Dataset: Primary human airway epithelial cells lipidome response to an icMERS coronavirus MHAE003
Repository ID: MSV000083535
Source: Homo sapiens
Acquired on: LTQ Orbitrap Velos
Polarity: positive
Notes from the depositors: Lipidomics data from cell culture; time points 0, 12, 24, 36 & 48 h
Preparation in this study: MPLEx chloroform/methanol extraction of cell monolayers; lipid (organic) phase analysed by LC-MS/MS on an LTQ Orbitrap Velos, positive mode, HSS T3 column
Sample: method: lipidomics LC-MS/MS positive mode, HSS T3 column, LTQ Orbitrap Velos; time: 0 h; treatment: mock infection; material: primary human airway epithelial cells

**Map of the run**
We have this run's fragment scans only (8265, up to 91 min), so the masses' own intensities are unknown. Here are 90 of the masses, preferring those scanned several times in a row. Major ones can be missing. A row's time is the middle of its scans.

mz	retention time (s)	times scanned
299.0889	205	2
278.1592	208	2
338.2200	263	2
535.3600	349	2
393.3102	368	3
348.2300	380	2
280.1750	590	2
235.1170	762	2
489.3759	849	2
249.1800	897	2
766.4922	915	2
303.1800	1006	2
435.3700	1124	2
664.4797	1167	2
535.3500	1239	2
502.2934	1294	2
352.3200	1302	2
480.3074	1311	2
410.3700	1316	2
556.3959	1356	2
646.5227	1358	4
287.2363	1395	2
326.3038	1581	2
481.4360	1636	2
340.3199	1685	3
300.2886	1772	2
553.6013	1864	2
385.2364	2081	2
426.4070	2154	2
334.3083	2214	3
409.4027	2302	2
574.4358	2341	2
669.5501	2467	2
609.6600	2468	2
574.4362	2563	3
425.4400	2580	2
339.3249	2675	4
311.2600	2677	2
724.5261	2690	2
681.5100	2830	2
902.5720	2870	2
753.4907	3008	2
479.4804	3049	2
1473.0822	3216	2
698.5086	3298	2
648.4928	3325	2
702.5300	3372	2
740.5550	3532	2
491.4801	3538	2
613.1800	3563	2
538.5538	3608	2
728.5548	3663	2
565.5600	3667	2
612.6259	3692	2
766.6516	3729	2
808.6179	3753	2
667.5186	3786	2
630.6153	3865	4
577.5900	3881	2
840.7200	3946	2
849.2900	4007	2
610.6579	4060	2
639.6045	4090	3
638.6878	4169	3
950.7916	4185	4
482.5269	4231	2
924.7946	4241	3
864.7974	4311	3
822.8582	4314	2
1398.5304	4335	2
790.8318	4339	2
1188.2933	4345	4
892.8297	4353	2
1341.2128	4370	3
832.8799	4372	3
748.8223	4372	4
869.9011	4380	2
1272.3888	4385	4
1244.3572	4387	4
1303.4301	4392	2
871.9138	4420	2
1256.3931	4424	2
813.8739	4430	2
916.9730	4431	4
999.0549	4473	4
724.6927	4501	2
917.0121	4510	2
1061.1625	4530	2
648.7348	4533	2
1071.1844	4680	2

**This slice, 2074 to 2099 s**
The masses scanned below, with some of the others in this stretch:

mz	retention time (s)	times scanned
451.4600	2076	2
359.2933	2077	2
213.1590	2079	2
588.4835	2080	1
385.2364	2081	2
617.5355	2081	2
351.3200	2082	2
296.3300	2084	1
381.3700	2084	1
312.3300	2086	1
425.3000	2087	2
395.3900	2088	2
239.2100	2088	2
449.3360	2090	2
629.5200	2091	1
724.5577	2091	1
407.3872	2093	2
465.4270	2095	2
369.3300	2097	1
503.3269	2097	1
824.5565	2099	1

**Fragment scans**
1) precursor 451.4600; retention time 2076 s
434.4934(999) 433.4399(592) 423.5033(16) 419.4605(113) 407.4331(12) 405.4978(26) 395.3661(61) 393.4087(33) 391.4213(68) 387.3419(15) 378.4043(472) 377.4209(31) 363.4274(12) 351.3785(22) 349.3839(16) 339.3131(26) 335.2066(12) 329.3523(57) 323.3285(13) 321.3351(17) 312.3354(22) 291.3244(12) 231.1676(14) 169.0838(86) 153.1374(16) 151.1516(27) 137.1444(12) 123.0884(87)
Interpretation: The ion is C29H59N2O+. This scan alone may not settle the call. Much of the strong signal is not assigned to this ion.

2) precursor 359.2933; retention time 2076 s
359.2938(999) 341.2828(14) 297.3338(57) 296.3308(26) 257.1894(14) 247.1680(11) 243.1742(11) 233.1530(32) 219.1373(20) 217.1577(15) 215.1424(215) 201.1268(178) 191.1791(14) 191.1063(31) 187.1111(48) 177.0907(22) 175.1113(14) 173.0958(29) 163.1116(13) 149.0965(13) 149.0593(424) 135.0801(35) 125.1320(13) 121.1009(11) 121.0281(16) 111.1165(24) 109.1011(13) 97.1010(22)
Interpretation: The ion is best explained as C24H39O2+.
Annotated peaks:
- 97.1010: C7H13+
- 111.1165: C8H15+
- 135.0801: C9H11O+
- 149.0593: C9H9O2+
- 173.0958: C12H13O+
- 177.0907: C11H13O2+
- 187.1111: C13H15O+
- 191.1063: C12H15O2+
- 201.1268: C14H17O+
- 215.1424: C15H19O+
- 219.1373: C14H19O2+
- 233.1530: C15H21O2+
- 359.2938: C24H39O2+ precursor

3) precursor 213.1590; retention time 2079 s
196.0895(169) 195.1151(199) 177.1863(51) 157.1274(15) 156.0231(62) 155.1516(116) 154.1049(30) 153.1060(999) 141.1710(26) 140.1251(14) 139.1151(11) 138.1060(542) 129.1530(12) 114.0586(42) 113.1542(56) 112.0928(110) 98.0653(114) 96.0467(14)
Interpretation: Ion formula probably C11H21N2O2+. Much of the strong signal is not assigned to this ion.

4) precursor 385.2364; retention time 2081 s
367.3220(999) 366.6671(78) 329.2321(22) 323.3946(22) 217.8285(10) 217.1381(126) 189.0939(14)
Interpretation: The ion is C24H33O4+. This scan alone may not settle the call. Much of the strong signal is not assigned to this ion.

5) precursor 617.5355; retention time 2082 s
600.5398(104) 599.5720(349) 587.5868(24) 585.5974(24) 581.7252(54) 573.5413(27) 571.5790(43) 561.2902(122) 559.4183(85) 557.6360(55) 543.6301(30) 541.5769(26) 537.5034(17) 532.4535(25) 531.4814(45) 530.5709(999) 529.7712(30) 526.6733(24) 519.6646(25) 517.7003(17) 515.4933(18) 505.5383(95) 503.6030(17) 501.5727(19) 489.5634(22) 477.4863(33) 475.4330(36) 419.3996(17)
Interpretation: Likely inorganic or metal-containing ion.

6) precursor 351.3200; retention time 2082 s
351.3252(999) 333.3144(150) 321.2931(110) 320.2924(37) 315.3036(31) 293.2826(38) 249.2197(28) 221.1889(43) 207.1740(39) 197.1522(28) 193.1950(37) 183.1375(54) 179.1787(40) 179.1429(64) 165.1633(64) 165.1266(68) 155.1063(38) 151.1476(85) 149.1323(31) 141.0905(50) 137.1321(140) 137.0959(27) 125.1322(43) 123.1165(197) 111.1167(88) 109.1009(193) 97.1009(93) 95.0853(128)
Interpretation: Fragments with one fitting formula: 151.1476 C11H19+, 149.1323 C11H17+, 137.1321 C10H17+, 125.1322 C9H17+, 123.1165 C9H15+, 111.1167 C8H15+, 109.1009 C8H13+, 97.1009 C7H13+, 95.0853 C7H11+. Formula: undetermined. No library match.

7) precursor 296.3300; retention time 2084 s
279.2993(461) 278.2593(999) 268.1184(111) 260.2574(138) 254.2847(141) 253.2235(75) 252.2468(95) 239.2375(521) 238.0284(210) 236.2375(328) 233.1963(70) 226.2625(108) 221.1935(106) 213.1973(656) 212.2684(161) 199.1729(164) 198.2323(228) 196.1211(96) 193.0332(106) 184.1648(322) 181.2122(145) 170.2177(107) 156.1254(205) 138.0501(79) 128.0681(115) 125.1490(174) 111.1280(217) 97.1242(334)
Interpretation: Ion formula probably C20H42N+. Much of the strong signal is not assigned to this ion.

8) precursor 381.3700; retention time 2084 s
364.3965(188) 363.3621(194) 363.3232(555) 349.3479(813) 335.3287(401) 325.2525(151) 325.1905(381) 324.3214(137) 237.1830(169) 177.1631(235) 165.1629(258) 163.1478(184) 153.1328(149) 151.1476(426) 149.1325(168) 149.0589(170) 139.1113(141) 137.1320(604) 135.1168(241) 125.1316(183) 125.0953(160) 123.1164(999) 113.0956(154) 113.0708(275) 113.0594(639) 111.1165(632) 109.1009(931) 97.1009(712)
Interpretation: Ion formula probably C25H49O2+.
Annotated peaks:
- 97.1009: C7H13+
- 109.1009: C8H13+
- 111.1165: C8H15+
- 113.0594: C6H9O2+
- 113.0956: C7H13O+
- 123.1164: C9H15+
- 125.0953: C8H13O+
- 125.1316: C9H17+
- 135.1168: C10H15+
- 137.1320: C10H17+
- 139.1113: C9H15O+
- 149.1325: C11H17+
- 151.1476: C11H19+
- 163.1478: C12H19+
- 165.1629: C12H21+
- 177.1631: C13H21+
- 335.3287: C23H43O+ (loss of C2H6O)
- 349.3479: C24H45O+ (loss of CH4O)
- 363.3621: C25H47O+ (loss of H2O)

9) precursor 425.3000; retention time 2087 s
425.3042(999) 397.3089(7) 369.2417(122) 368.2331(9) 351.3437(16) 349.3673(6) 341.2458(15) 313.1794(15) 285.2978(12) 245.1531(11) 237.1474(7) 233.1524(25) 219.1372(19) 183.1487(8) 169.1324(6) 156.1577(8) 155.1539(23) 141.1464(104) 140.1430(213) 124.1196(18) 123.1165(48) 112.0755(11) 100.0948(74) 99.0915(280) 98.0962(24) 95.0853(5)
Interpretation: Fragments with one fitting formula: 155.1539 C9H19N2+, 140.1430 C9H18N+, 123.1165 C9H15+, 99.0915 C5H11N2+, 98.0962 C6H12N+. Formula: undetermined. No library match.

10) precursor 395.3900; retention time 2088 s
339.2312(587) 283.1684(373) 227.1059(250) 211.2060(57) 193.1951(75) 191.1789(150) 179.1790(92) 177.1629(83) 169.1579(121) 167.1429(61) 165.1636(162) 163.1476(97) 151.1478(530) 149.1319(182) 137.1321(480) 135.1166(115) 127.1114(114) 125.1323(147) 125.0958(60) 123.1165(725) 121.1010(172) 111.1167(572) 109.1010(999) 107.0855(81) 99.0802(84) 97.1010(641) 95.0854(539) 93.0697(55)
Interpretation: C26H51O2+; most likely C26H50O2 as [M+H]+. No structure assigned.
Annotated peaks:
- 93.0697: C7H9+
- 95.0854: C7H11+
- 97.1010: C7H13+
- 99.0802: C6H11O+
- 107.0855: C8H11+
- 109.1010: C8H13+
- 111.1167: C8H15+
- 121.1010: C9H13+
- 123.1165: C9H15+
- 125.0958: C8H13O+
- 125.1323: C9H17+
- 127.1114: C8H15O+
- 135.1166: C10H15+
- 137.1321: C10H17+
- 149.1319: C11H17+
- 151.1478: C11H19+
- 163.1476: C12H19+
- 165.1636: C12H21+
- 167.1429: C11H19O+
- 169.1579: C11H21O+
- 177.1629: C13H21+
- 179.1790: C13H23+
- 191.1789: C14H23+
- 193.1951: C14H25+
- 211.2060: C14H27O+

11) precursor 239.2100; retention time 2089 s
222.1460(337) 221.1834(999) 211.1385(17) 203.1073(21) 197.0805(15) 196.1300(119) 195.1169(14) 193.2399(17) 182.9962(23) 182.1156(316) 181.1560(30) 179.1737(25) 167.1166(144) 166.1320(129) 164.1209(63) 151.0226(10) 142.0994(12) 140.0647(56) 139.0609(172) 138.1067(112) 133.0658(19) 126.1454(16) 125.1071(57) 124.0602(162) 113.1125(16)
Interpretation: The ion is C14H27N2O+. This scan alone may not settle the call. Much of the strong signal is not assigned to this ion.

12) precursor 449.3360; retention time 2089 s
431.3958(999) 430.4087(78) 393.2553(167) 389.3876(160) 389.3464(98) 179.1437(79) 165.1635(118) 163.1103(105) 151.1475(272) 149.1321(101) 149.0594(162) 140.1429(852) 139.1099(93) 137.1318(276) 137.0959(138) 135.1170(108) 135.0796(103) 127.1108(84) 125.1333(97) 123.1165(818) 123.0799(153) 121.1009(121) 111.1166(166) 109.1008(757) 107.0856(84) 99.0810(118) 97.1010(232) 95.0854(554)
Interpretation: Fragments with one fitting formula: 165.1635 C12H21+, 151.1475 C11H19+, 149.1321 C11H17+, 140.1429 C9H18N+, 137.1318 C10H17+, 135.1170 C10H15+, 123.1165 C9H15+, 121.1009 C9H13+, 111.1166 C8H15+, 109.1008 C8H13+, 107.0856 C8H11+, 99.0810 C6H11O+, 97.1010 C7H13+, 95.0854 C7H11+. Formula: undetermined. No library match.

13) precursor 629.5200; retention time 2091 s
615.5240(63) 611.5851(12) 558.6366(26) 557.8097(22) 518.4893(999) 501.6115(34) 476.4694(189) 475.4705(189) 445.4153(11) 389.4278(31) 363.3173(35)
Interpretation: Likely inorganic or metal-containing ion. This scan alone may not settle the call.

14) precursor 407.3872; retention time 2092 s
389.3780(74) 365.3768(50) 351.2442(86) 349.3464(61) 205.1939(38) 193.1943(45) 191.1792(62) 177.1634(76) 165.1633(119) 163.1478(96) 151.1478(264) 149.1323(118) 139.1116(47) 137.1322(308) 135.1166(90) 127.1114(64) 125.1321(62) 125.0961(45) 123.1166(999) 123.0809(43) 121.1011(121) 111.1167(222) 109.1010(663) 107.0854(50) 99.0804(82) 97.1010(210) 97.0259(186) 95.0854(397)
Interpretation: C27H51O2+; most likely C27H50O2 as [M+H]+. No structure assigned.
Annotated peaks:
- 95.0854: C7H11+
- 97.1010: C7H13+
- 99.0804: C6H11O+
- 107.0854: C8H11+
- 109.1010: C8H13+
- 111.1167: C8H15+
- 121.1011: C9H13+
- 123.0809: C8H11O+
- 123.1166: C9H15+
- 125.0961: C8H13O+
- 125.1321: C9H17+
- 127.1114: C8H15O+
- 135.1166: C10H15+
- 137.1322: C10H17+
- 139.1116: C9H15O+
- 149.1323: C11H17+
- 151.1478: C11H19+
- 163.1478: C12H19+
- 165.1633: C12H21+
- 177.1634: C13H21+
- 191.1792: C14H23+
- 193.1943: C14H25+
- 349.3464: C24H45O+ (loss of C3H6O)
- 365.3768: C25H49O+ (loss of C2H2O)
- 389.3780: C27H49O+ (loss of H2O)

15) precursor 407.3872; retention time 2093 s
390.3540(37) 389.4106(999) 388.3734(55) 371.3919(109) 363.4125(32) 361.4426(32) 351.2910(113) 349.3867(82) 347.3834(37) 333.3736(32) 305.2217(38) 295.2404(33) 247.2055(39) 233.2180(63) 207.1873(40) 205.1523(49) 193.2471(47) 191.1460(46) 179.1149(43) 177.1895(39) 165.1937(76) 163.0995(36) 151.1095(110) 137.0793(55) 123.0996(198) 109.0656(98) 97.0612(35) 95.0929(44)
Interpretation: The ion is C27H51O2+. This scan alone may not settle the call. Much of the strong signal is not assigned to this ion.

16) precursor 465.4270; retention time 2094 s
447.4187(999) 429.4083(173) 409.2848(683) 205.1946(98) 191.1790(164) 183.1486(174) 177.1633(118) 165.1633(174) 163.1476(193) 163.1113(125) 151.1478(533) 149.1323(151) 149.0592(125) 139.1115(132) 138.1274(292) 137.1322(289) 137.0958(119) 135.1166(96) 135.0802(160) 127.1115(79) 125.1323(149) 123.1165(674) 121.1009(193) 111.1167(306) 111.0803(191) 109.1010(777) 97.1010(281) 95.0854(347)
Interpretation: C30H57O3+; most likely C30H56O3 as [M+H]+. No structure assigned.
Annotated peaks:
- 95.0854: C7H11+
- 97.1010: C7H13+
- 109.1010: C8H13+
- 111.0803: C7H11O+
- 111.1167: C8H15+
- 121.1009: C9H13+
- 123.1165: C9H15+
- 125.1323: C9H17+
- 127.1115: C8H15O+
- 135.0802: C9H11O+
- 135.1166: C10H15+
- 137.0958: C9H13O+
- 137.1322: C10H17+
- 139.1115: C9H15O+
- 149.1323: C11H17+
- 151.1478: C11H19+
- 163.1113: C11H15O+
- 163.1476: C12H19+
- 165.1633: C12H21+
- 177.1633: C13H21+
- 191.1790: C14H23+
- 205.1946: C15H25+
- 429.4083: C30H53O+ (loss of 2 H2O)
- 447.4187: C30H55O2+ (loss of H2O)

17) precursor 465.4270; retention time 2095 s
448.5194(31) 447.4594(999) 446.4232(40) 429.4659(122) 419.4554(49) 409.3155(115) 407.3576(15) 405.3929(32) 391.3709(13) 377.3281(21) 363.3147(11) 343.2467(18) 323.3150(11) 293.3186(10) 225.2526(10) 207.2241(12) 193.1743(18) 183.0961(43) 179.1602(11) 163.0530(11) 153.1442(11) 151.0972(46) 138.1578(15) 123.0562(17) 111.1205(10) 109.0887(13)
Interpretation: The ion is C30H57O3+. This scan alone may not settle the call. Much of the strong signal is not assigned to this ion.

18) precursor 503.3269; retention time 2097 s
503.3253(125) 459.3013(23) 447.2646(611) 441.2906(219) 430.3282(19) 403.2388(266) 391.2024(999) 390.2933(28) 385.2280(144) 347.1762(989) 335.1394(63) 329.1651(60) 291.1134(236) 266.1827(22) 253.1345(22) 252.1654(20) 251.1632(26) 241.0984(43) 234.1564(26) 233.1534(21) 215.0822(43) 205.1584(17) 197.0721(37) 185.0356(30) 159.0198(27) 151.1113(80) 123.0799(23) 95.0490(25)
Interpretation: C30H48O4P+; most likely C30H47O4P as [M+H]+. No structure assigned. Class: Benzene and substituted derivatives.
Chance of each structure for C30H47O4P [M+H]+:
- bis(2,4-ditert-butylphenyl) 2-hydroxyethyl phosphite, CC(C)(C)c1ccc(OP(OCCO)Oc2ccc(C(C)(C)C)cc2C(C)(C)C)c(C(C)(C)C)c1: 42%
- something else: 58%
Annotated peaks:
- 151.1113: C10H15O+
- 215.0822: C10H16O3P+
- 241.0984: C12H18O3P+
- 291.1134: C16H20O3P+
- 335.1394: C18H24O4P+
- 347.1762: C20H28O3P+
- 391.2024: C22H32O4P+
- 403.2388: C24H36O3P+
- 447.2646: C26H40O4P+ (loss of C4H8)
- 503.3253: C30H48O4P+ precursor

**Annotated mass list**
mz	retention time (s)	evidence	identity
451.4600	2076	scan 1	probably C29H59N2O+ (the spectrum may be mixed)
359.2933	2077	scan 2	C24H39O2+
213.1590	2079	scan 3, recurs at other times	tentatively C11H21N2O2+ (the spectrum may be mixed) (perhaps background, or a peak's tail)
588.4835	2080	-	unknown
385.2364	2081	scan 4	probably C24H33O4+ (the spectrum may be mixed)
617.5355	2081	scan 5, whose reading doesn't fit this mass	unknown
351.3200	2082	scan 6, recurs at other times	unknown (perhaps background, or a peak's tail)
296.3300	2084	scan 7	tentatively C20H42N+ (the spectrum may be mixed)
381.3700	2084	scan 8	tentatively C25H49O2+
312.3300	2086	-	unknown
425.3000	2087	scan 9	unknown
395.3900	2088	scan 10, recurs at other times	probably C26H50O2 [M+H]+ (perhaps background, or a peak's tail)
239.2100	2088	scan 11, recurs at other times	probably C14H27N2O+ (the spectrum may be mixed) (perhaps background, or a peak's tail)
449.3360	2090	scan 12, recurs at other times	unknown (perhaps background, or a peak's tail)
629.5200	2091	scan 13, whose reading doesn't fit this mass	unknown
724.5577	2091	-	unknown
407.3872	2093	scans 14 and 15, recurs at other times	probably C27H50O2 [M+H]+ (perhaps background, or a peak's tail)
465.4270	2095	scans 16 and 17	probably C30H56O3 [M+H]+
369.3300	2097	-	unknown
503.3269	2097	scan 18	probably C30H47O4P [M+H]+
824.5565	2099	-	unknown